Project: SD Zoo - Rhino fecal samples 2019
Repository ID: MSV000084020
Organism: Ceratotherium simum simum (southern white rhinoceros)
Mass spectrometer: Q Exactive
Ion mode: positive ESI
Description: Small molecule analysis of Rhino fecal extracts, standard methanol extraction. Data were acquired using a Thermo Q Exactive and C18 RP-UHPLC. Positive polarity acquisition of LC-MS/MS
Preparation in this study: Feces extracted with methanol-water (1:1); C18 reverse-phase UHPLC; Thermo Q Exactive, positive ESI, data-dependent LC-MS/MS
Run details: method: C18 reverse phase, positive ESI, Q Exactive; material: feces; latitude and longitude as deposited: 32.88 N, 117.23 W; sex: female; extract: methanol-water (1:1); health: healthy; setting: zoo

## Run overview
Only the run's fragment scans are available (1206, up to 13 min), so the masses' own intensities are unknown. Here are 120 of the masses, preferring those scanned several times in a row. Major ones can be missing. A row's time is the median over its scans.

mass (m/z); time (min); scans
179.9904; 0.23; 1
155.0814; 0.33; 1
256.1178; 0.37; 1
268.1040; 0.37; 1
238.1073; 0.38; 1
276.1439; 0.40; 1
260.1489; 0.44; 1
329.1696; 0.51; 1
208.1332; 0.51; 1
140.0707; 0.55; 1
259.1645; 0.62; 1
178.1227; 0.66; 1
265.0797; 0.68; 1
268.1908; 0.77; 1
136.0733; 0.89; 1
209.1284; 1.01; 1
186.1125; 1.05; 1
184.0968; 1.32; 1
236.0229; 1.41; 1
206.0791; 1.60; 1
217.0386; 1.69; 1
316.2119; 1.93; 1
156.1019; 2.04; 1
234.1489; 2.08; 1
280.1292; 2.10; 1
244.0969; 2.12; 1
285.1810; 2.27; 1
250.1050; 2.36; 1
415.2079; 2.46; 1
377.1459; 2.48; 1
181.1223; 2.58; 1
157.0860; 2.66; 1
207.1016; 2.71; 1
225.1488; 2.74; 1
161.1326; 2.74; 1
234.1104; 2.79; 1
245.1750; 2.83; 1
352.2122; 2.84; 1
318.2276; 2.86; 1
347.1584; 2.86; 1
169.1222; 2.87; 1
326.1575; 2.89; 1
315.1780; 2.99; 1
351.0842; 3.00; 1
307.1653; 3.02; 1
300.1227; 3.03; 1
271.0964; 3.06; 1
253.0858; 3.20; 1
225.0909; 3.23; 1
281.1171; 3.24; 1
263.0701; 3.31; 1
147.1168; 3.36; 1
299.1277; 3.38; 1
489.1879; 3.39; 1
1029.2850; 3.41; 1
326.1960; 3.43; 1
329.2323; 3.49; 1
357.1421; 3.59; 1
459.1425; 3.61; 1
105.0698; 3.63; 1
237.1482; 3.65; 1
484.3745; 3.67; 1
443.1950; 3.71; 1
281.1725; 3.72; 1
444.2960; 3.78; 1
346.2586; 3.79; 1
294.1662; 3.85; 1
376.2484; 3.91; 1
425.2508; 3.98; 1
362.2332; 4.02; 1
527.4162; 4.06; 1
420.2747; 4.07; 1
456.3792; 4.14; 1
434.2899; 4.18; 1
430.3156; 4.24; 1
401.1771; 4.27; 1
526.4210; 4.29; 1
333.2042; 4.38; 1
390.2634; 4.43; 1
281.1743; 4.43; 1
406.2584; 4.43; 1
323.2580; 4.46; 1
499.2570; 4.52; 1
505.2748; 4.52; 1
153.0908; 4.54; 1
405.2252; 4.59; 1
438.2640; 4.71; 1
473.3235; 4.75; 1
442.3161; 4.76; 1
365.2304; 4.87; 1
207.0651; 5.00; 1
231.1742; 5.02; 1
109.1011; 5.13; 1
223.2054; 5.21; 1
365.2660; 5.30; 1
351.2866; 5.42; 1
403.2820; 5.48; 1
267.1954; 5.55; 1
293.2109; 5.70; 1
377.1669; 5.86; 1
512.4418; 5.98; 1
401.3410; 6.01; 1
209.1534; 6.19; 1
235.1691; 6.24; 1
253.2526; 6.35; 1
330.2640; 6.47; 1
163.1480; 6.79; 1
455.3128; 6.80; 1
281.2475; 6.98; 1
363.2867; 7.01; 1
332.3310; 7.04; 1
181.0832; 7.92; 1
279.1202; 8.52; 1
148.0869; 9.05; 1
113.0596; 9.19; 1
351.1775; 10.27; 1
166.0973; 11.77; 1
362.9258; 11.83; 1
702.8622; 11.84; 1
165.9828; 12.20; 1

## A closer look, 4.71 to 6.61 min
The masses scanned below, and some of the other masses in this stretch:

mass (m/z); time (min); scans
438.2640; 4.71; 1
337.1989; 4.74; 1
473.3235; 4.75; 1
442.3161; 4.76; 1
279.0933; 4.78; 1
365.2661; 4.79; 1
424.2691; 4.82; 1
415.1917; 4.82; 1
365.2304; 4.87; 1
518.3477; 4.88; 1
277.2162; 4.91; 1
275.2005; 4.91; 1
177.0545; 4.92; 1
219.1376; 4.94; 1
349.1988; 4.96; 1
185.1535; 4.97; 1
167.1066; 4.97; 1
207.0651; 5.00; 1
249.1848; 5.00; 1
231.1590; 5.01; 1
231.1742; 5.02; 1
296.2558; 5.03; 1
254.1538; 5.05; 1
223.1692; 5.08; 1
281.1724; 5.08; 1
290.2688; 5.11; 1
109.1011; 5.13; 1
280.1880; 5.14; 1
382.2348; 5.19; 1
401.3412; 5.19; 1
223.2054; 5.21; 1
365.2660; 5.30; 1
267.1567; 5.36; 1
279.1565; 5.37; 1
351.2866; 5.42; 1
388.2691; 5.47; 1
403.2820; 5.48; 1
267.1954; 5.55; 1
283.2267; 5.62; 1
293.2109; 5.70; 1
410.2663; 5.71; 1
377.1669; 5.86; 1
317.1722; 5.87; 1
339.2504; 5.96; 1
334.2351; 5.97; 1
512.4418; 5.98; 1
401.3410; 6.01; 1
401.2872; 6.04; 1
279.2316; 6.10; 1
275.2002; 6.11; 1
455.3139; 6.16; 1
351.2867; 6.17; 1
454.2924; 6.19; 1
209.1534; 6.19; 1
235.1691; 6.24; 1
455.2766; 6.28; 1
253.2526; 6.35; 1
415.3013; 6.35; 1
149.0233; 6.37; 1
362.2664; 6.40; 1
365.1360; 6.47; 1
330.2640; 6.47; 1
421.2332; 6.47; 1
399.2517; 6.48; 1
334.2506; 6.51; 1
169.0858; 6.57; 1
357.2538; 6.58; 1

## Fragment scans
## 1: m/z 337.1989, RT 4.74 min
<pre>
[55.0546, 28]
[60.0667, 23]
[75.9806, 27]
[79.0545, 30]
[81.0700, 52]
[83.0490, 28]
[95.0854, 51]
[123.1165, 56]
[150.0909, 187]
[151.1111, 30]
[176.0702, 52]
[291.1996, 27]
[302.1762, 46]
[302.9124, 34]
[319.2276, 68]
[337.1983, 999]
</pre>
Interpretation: Small ions: 123.1165 C9H15+, 95.0854 C7H11+, 83.0490 C5H7O+, 81.0700 C6H9+, 79.0545 C6H7+, 55.0546 C4H7+.

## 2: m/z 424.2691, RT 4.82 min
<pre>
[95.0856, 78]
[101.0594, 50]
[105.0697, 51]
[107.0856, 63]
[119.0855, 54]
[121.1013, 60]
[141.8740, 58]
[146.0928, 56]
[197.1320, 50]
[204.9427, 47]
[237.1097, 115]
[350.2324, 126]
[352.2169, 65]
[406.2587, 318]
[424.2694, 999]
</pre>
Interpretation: The ion is C23H38NO6+.
Peaks:
- 95.0856: C7H11+
- 101.0594: C5H9O2+
- 105.0697: C8H9+
- 107.0856: C8H11+
- 119.0855: C9H11+
- 121.1013: C9H13+
- 197.1320: C15H17+
- 350.2324: C20H32NO4+ (loss of C3H6O2)
- 406.2587: C23H36NO5+ (loss of H2O)
- 424.2694: C23H38NO6+ (precursor)

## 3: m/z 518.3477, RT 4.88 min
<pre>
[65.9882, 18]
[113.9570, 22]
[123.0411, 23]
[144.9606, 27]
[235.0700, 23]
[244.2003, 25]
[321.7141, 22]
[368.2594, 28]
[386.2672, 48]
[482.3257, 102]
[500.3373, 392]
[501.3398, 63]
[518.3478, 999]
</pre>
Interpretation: The ion is C30H48NO6+.
Peaks:
- 368.2594: C24H34NO2+
- 482.3257: C30H44NO4+ (loss of 2 H2O)
- 500.3373: C30H46NO5+ (loss of H2O)
- 518.3478: C30H48NO6+ (precursor)

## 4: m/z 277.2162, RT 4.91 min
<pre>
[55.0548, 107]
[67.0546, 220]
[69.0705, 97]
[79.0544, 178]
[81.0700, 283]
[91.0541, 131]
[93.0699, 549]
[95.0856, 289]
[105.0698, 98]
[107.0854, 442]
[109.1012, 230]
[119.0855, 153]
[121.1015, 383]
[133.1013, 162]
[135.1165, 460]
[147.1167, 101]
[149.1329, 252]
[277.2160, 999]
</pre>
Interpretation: The ion is C18H29O2+.
Peaks:
- 55.0548: C4H7+
- 67.0546: C5H7+
- 69.0705: C5H9+
- 79.0544: C6H7+
- 81.0700: C6H9+
- 91.0541: C7H7+
- 93.0699: C7H9+
- 95.0856: C7H11+
- 105.0698: C8H9+
- 107.0854: C8H11+
- 109.1012: C8H13+
- 119.0855: C9H11+
- 121.1015: C9H13+
- 133.1013: C10H13+
- 135.1165: C10H15+
- 147.1167: C11H15+
- 149.1329: C11H17+
- 277.2160: C18H29O2+ (precursor)

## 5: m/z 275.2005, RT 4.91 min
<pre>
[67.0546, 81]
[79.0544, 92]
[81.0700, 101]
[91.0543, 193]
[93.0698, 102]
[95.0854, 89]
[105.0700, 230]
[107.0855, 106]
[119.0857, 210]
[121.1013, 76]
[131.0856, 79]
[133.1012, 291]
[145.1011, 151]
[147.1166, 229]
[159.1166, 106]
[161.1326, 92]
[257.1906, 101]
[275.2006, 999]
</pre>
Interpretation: The ion is C18H27O2+.
Peaks:
- 67.0546: C5H7+
- 79.0544: C6H7+
- 81.0700: C6H9+
- 91.0543: C7H7+
- 93.0698: C7H9+
- 95.0854: C7H11+
- 105.0700: C8H9+
- 107.0855: C8H11+
- 119.0857: C9H11+
- 121.1013: C9H13+
- 131.0856: C10H11+
- 133.1012: C10H13+
- 145.1011: C11H13+
- 147.1166: C11H15+
- 159.1166: C12H15+
- 161.1326: C12H17+
- 257.1906: C18H25O+ (loss of H2O)
- 275.2006: C18H27O2+ (precursor)

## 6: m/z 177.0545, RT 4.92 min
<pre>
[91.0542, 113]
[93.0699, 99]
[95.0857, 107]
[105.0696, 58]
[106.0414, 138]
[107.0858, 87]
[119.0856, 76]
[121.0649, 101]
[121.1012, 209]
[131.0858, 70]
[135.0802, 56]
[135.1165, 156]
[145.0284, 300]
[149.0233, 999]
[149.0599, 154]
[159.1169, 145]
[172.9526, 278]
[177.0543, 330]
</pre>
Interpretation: The ion is C10H9O3+.
Structure candidates for C10H10O4 [M+H-H2O]+, most likely first:
- Monoethyl phthalate, CCOC(=O)c1ccccc1C(=O)O (18%)
- other (82%)
Peaks:
- 91.0542: C7H7+ (loss of C3H2O3)
- 93.0699: C7H9+ (loss of C3O3)
- 105.0696: C8H9+ (loss of C2O3)
- 106.0414: C7H6O+•
- 121.0649: C8H9O+ (loss of C2O2)
- 145.0284: C9H5O2+ (loss of CH4O)
- 149.0233: C8H5O3+ (loss of C2H4)
- 149.0599: C9H9O2+ (loss of CO)
- 177.0543: C10H9O3+ (precursor)

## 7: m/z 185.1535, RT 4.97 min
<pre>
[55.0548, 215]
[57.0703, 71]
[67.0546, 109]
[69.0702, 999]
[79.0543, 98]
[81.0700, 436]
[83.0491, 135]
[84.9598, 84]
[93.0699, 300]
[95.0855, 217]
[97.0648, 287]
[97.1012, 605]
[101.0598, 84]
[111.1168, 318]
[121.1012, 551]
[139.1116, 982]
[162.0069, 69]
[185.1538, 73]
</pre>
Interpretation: The ion is C11H21O2+.
Peaks:
- 55.0548: C4H7+
- 57.0703: C4H9+
- 67.0546: C5H7+
- 69.0702: C5H9+
- 79.0543: C6H7+
- 81.0700: C6H9+
- 83.0491: C5H7O+
- 93.0699: C7H9+
- 95.0855: C7H11+ (loss of C4H10O2)
- 97.0648: C6H9O+ (loss of C5H12O)
- 97.1012: C7H13+ (loss of C4H8O2)
- 101.0598: C5H9O2+ (loss of C6H12)
- 111.1168: C8H15+ (loss of C3H6O2)
- 121.1012: C9H13+
- 139.1116: C9H15O+ (loss of C2H6O)
- 185.1538: C11H21O2+ (precursor)

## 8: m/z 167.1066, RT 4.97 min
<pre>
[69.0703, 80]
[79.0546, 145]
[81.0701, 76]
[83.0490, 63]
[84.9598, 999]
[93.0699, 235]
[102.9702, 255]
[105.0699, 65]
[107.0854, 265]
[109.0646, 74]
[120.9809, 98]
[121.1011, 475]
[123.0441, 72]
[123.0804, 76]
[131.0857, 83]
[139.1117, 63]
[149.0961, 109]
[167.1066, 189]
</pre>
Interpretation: The ion is C10H15O2+.

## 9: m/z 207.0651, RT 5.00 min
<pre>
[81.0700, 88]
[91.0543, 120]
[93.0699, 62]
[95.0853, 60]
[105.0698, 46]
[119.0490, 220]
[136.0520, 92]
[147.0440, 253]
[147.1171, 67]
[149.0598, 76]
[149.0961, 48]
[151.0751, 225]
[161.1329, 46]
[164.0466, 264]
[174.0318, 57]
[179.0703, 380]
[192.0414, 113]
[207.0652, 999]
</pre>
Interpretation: The ion is C11H11O4+.
Peaks:
- 91.0543: C7H7+
- 93.0699: C7H9+
- 105.0698: C8H9+
- 119.0490: C8H7O+ (loss of C3H4O3)
- 136.0520: C8H8O2+•
- 147.0440: C9H7O2+ (loss of C2H4O2)
- 149.0598: C9H9O2+ (loss of C2H2O2)
- 151.0751: C9H11O2+ (loss of C2O2)
- 164.0466: C9H8O3+•
- 174.0318: C10H6O3+•
- 179.0703: C10H11O3+ (loss of CO)
- 192.0414: C10H8O4+•
- 207.0652: C11H11O4+ (precursor)

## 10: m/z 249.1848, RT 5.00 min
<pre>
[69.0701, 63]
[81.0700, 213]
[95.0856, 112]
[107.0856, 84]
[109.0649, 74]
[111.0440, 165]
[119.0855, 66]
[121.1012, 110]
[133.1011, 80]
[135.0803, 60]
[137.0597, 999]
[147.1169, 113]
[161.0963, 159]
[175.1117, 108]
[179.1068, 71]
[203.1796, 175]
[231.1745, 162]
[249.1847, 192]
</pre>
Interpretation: The ion is C16H25O2+.
Peaks:
- 69.0701: C5H9+
- 81.0700: C6H9+
- 95.0856: C7H11+
- 107.0856: C8H11+
- 109.0649: C7H9O+
- 111.0440: C6H7O2+
- 119.0855: C9H11+
- 121.1012: C9H13+
- 133.1011: C10H13+
- 135.0803: C9H11O+
- 137.0597: C8H9O2+
- 147.1169: C11H15+
- 161.0963: C11H13O+ (loss of C5H12O)
- 175.1117: C12H15O+ (loss of C4H10O)
- 179.1068: C11H15O2+ (loss of C5H10)
- 203.1796: C15H23+ (loss of CH2O2)
- 231.1745: C16H23O+ (loss of H2O)
- 249.1847: C16H25O2+ (precursor)

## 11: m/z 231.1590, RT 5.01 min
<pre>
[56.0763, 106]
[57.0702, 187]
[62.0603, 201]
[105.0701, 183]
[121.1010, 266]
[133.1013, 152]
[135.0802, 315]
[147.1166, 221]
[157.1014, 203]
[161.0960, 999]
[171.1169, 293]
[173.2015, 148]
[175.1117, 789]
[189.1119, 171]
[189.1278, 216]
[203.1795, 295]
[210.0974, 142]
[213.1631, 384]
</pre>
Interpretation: Ion formula probably C12H23O4+.

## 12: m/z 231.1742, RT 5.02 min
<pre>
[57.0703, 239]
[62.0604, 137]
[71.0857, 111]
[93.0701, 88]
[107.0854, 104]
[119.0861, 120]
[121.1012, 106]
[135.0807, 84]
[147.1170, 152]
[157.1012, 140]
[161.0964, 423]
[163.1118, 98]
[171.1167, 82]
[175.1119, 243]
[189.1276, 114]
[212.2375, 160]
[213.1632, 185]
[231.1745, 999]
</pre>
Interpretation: The ion is C16H23O+.
Peaks:
- 57.0703: C4H9+
- 71.0857: C5H11+
- 93.0701: C7H9+
- 107.0854: C8H11+
- 119.0861: C9H11+
- 121.1012: C9H13+
- 135.0807: C9H11O+ (loss of C7H12)
- 147.1170: C11H15+ (loss of C5H8O)
- 157.1012: C12H13+ (loss of C4H10O)
- 161.0964: C11H13O+ (loss of C5H10)
- 163.1118: C11H15O+ (loss of C5H8)
- 171.1167: C13H15+ (loss of C3H8O)
- 175.1119: C12H15O+ (loss of C4H8)
- 189.1276: C13H17O+ (loss of C3H6)
- 213.1632: C16H21+ (loss of H2O)
- 231.1745: C16H23O+ (precursor)

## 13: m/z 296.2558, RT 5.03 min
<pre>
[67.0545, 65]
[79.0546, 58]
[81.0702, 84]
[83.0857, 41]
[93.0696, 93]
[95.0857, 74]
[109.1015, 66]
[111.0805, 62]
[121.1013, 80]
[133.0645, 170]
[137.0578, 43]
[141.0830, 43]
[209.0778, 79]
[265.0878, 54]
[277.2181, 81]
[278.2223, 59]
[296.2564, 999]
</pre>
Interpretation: Reads as inorganic or metal-containing ion. This scan alone may not settle the call.

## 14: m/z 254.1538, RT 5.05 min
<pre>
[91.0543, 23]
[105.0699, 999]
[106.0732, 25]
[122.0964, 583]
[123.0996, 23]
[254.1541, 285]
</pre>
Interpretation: Likely formula C17H19NO ([M+H]+, ion C17H20NO+). Class: Fatty Acyls.
Peaks:
- 105.0699: C8H9+
- 122.0964: C8H12N+
- 254.1541: C17H20NO+ (precursor)

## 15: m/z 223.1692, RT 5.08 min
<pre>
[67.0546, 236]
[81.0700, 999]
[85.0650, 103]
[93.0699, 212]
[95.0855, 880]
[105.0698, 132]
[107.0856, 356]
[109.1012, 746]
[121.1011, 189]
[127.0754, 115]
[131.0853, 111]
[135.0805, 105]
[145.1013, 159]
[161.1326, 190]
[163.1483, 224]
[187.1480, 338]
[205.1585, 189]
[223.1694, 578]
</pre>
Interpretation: The ion is C14H23O2+.
Peaks:
- 67.0546: C5H7+
- 81.0700: C6H9+
- 85.0650: C5H9O+
- 93.0699: C7H9+
- 95.0855: C7H11+
- 105.0698: C8H9+
- 107.0856: C8H11+
- 109.1012: C8H13+
- 121.1011: C9H13+
- 127.0754: C7H11O2+ (loss of C7H12)
- 135.0805: C9H11O+ (loss of C5H12O)
- 145.1013: C11H13+
- 161.1326: C12H17+ (loss of C2H6O2)
- 163.1483: C12H19+ (loss of C2H4O2)
- 187.1480: C14H19+ (loss of 2 H2O)
- 205.1585: C14H21O+ (loss of H2O)
- 223.1694: C14H23O2+ (precursor)

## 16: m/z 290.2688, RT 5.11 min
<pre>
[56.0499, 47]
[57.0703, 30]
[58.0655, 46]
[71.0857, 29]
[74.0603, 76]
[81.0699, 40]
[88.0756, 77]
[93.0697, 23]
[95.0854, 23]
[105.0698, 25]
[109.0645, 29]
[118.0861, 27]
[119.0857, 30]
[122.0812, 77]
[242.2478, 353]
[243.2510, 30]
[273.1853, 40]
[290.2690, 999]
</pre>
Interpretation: The ion is C16H36NO3+. Class: Organonitrogen compounds.
Peaks:
- 56.0499: C3H6N+
- 57.0703: C4H9+
- 58.0655: C3H8N+
- 71.0857: C5H11+
- 74.0603: C3H8NO+
- 81.0699: C6H9+
- 88.0756: C4H10NO+
- 93.0697: C7H9+
- 95.0854: C7H11+
- 105.0698: C8H9+
- 109.0645: C7H9O+
- 118.0861: C5H12NO2+
- 119.0857: C9H11+
- 122.0812: C4H12NO3+
- 242.2478: C15H32NO+ (loss of CH4O2)
- 290.2690: C16H36NO3+ (precursor)

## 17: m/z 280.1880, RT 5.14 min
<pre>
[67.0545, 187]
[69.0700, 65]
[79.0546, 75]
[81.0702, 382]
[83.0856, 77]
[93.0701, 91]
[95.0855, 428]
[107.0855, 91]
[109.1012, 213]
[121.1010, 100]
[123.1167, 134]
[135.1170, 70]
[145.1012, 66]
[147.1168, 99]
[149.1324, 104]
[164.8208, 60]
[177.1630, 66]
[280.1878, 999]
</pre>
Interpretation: Likely formula C14H27NO3 ([M+Na]+, ion C14H27NNaO3+). Class: Fatty Acyls. Another ion of the same compound would help confirm this.
Peaks:
- 67.0545: C5H7+
- 69.0700: C5H9+
- 79.0546: C6H7+
- 81.0702: C6H9+
- 83.0856: C6H11+
- 93.0701: C7H9+
- 95.0855: C7H11+
- 107.0855: C8H11+
- 109.1012: C8H13+
- 121.1010: C9H13+
- 123.1167: C9H15+
- 135.1170: C10H15+
- 145.1012: C11H13+
- 147.1168: C11H15+
- 149.1324: C11H17+
- 177.1630: C13H21+
- 280.1878: C14H27NNaO3+ (precursor)

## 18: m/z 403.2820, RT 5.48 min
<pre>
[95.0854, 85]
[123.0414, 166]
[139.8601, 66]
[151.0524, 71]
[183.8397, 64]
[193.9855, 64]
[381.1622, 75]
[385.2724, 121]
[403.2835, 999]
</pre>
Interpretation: Ion formula probably C23H40NaO4+.
Peaks:
- 95.0854: C7H11+
- 123.0414: C5H8NaO2+
- 385.2724: C23H38NaO3+ (loss of H2O)
- 403.2835: C23H40NaO4+ (precursor)

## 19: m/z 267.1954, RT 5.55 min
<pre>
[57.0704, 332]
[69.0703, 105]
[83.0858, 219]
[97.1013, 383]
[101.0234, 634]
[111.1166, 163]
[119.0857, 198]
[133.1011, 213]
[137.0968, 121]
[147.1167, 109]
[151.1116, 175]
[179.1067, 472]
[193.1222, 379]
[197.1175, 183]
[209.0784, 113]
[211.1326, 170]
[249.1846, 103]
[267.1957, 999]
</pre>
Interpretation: The ion is C16H27O3+.
Peaks:
- 57.0704: C4H9+
- 69.0703: C5H9+
- 83.0858: C6H11+
- 97.1013: C7H13+
- 101.0234: C4H5O3+
- 111.1166: C8H15+
- 119.0857: C9H11+
- 133.1011: C10H13+
- 137.0968: C9H13O+
- 147.1167: C11H15+
- 151.1116: C10H15O+
- 179.1067: C11H15O2+ (loss of C5H12O)
- 193.1222: C12H17O2+ (loss of C4H10O)
- 197.1175: C11H17O3+ (loss of C5H10)
- 211.1326: C12H19O3+ (loss of C4H8)
- 249.1846: C16H25O2+ (loss of H2O)
- 267.1957: C16H27O3+ (precursor)

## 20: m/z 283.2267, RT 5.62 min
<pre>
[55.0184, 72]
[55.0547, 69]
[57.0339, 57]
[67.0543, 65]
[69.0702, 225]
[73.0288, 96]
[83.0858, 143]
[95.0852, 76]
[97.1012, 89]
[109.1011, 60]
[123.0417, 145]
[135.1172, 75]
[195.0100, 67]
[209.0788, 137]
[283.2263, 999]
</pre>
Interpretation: The ion is C17H31O3+.
Peaks:
- 55.0184: C3H3O+
- 55.0547: C4H7+
- 57.0339: C3H5O+
- 67.0543: C5H7+
- 69.0702: C5H9+
- 73.0288: C3H5O2+
- 83.0858: C6H11+
- 95.0852: C7H11+
- 97.1012: C7H13+
- 109.1011: C8H13+
- 135.1172: C10H15+
- 283.2263: C17H31O3+ (precursor)

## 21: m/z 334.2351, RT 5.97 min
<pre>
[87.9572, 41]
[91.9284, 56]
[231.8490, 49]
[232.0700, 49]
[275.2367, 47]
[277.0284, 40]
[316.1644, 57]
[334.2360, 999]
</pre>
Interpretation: Ion formula probably C18H33NNaO3+. Another ion of the same compound would help confirm this.

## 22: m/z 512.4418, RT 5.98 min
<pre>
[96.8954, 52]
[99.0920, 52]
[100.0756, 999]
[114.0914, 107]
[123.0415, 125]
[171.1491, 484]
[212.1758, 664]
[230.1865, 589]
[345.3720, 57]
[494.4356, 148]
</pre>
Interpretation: Ion formula probably C29H58N3O4+.
Peaks:
- 99.0920: C5H11N2+
- 100.0756: C5H10NO+
- 114.0914: C6H12NO+
- 171.1491: C9H19N2O+
- 212.1758: C11H22N3O+
- 230.1865: C11H24N3O2+

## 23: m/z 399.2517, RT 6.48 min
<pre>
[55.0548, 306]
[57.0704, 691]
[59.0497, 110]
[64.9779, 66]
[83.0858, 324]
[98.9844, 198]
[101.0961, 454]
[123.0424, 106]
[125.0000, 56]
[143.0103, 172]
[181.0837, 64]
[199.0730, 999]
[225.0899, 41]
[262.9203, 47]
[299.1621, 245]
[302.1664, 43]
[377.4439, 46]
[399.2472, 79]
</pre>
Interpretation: Best structure, with high confidence: Tri(butoxyethyl)phosphate, CCCCOCCOP(=O)(OCCOCCCC)OCCOCCCC (C18H39O7P, [M+H]+).
Structure candidates for C18H39O7P [M+H]+, most likely first:
- Tri(butoxyethyl)phosphate, CCCCOCCOP(=O)(OCCOCCCC)OCCOCCCC (97%)
- other (3%)
Peaks:
- 55.0548: C4H7+
- 57.0704: C4H9+ (piece *CCCC)
- 59.0497: C3H7O+
- 83.0858: C6H11+
- 98.9844: H4O4P+
- 101.0961: C6H13O+ (piece *CCOCCCC)
- 125.0000: C2H6O4P+
- 143.0103: C2H8O5P+
- 199.0730: C6H16O5P+
- 299.1621: C12H28O6P+ (piece *OP(=O)(OCCOCCCC)OCCOCCCC)
- 399.2472: C18H40O7P+ (precursor)

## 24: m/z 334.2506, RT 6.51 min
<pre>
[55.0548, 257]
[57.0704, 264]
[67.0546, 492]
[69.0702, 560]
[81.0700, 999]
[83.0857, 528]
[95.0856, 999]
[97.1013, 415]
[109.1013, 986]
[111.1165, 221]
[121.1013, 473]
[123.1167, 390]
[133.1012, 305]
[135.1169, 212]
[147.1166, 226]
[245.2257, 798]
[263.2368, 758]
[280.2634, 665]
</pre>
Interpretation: Small ions: 147.1166 C11H15+, 135.1169 C10H15+, 133.1012 C10H13+, 123.1167 C9H15+, 121.1013 C9H13+, 111.1165 C8H15+, 109.1013 C8H13+, 97.1013 C7H13+, 95.0856 C7H11+, 83.0857 C6H11+, 81.0700 C6H9+, 69.0702 C5H9+, 67.0546 C5H7+, 57.0704 C4H9+.

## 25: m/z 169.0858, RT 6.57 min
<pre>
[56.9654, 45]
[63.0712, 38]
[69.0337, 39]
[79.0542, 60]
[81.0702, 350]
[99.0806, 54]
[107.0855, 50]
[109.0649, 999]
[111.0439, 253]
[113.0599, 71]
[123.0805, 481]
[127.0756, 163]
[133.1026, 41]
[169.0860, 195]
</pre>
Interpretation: Likely formula C9H12O3 ([M+H]+, ion C9H13O3+).
Structure candidates for C9H12O3 [M+H]+, most likely first:
- 3-methyl-2-(3-oxobutyl)-2H-furan-5-one, CC(=O)CCC1OC(=O)C=C1C (40%)
- 3,5-dimethyl-5-(2-oxopropyl)furan-2-one, CC(=O)CC1(C)C=C(C)C(=O)O1 (10%)
- CC(=O)CCC1=C(C)COC1=O (in silico) (5%)
- other (45%)
Peaks:
- 79.0542: C6H7+ (loss of C3H6O3)
- 81.0702: C6H9+ (loss of C3H4O3)
- 99.0806: C6H11O+ (loss of C3H2O2)
- 107.0855: C8H11+ (loss of CH2O3)
- 109.0649: C7H9O+ (loss of C2H4O2)
- 111.0439: C6H7O2+ (loss of C3H6O)
- 113.0599: C6H9O2+ (loss of C3H4O)
- 123.0805: C8H11O+ (loss of CH2O2)
- 127.0756: C7H11O2+ (loss of C2H2O)
- 169.0860: C9H13O3+ (precursor)

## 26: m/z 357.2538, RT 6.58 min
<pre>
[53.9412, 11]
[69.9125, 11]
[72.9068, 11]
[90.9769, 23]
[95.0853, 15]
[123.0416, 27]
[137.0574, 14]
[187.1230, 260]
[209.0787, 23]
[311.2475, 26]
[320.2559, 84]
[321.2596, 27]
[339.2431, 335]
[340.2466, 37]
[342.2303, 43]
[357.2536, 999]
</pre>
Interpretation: The ion is C22H33N2O2+.
Peaks:
- 95.0853: C7H11+
- 187.1230: C12H15N2+
- 311.2475: C21H31N2+ (loss of CH2O2)
- 339.2431: C22H31N2O+ (loss of H2O)
- 342.2303: C21H30N2O2+•
- 357.2536: C22H33N2O2+ (precursor)

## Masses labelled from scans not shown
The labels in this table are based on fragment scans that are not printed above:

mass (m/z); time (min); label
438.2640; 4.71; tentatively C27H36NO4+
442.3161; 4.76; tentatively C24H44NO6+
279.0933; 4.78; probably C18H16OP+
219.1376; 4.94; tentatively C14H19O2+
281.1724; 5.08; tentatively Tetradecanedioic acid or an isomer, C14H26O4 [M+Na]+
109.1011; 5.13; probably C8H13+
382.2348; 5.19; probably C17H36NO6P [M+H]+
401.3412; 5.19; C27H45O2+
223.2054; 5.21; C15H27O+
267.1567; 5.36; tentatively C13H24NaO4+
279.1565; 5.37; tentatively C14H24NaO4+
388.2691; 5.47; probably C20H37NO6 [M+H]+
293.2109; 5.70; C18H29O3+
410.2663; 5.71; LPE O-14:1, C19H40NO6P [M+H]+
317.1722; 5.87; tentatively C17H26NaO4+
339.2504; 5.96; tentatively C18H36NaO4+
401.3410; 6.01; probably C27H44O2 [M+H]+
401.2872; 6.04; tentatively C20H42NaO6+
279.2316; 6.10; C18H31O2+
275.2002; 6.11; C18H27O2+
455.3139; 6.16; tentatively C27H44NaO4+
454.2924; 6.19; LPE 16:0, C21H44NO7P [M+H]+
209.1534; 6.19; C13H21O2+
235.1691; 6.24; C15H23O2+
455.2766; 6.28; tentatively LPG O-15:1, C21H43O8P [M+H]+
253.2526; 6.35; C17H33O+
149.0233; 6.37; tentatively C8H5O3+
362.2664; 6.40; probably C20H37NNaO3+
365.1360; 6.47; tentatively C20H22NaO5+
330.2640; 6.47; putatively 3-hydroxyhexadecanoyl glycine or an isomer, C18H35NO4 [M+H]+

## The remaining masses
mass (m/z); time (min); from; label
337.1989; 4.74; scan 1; unassigned
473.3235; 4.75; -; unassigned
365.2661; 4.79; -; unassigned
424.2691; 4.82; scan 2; C23H38NO6+
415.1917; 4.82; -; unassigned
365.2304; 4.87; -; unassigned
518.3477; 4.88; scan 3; C30H48NO6+
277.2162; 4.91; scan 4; C18H29O2+
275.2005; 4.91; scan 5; C18H27O2+
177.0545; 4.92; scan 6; C10H9O3+
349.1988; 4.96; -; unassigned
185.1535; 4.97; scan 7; C11H21O2+
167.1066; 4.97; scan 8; probably C10H15O2+
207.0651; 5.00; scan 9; C11H11O4+
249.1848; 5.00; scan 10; C16H25O2+
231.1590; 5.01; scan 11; tentatively C12H23O4+
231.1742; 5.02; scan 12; C16H23O+
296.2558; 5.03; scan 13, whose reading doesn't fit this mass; unassigned
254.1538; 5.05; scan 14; probably C17H19NO [M+H]+
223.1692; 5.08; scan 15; C14H23O2+
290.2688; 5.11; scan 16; C16H36NO3+
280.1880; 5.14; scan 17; probably C14H27NO3 [M+Na]+
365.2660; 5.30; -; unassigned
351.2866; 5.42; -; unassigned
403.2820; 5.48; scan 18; tentatively C23H40NaO4+
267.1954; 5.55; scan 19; C16H27O3+
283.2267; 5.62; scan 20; C17H31O3+
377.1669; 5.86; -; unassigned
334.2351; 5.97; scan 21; tentatively C18H33NNaO3+
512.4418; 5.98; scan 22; tentatively C29H58N3O4+
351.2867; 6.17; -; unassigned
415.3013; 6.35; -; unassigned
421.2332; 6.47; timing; probably [M+Na]+ of the molecule that gives 399.2517 (Tri(butoxyethyl)phosphate), usually a lab contaminant
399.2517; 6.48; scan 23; Tri(butoxyethyl)phosphate, C18H39O7P [M+H]+, usually a lab contaminant
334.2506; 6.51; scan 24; unassigned
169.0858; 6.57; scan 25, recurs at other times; probably C9H12O3 [M+H]+ (perhaps background, or a peak's tail)
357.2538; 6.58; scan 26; C22H33N2O2+

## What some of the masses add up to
- At 6.48 min, 2 masses probably come from one molecule, Tri(butoxyethyl)phosphate (C18H39O7P), usually a lab contaminant: 399.2517 [M+H]+ and 421.2332 [M+Na]+.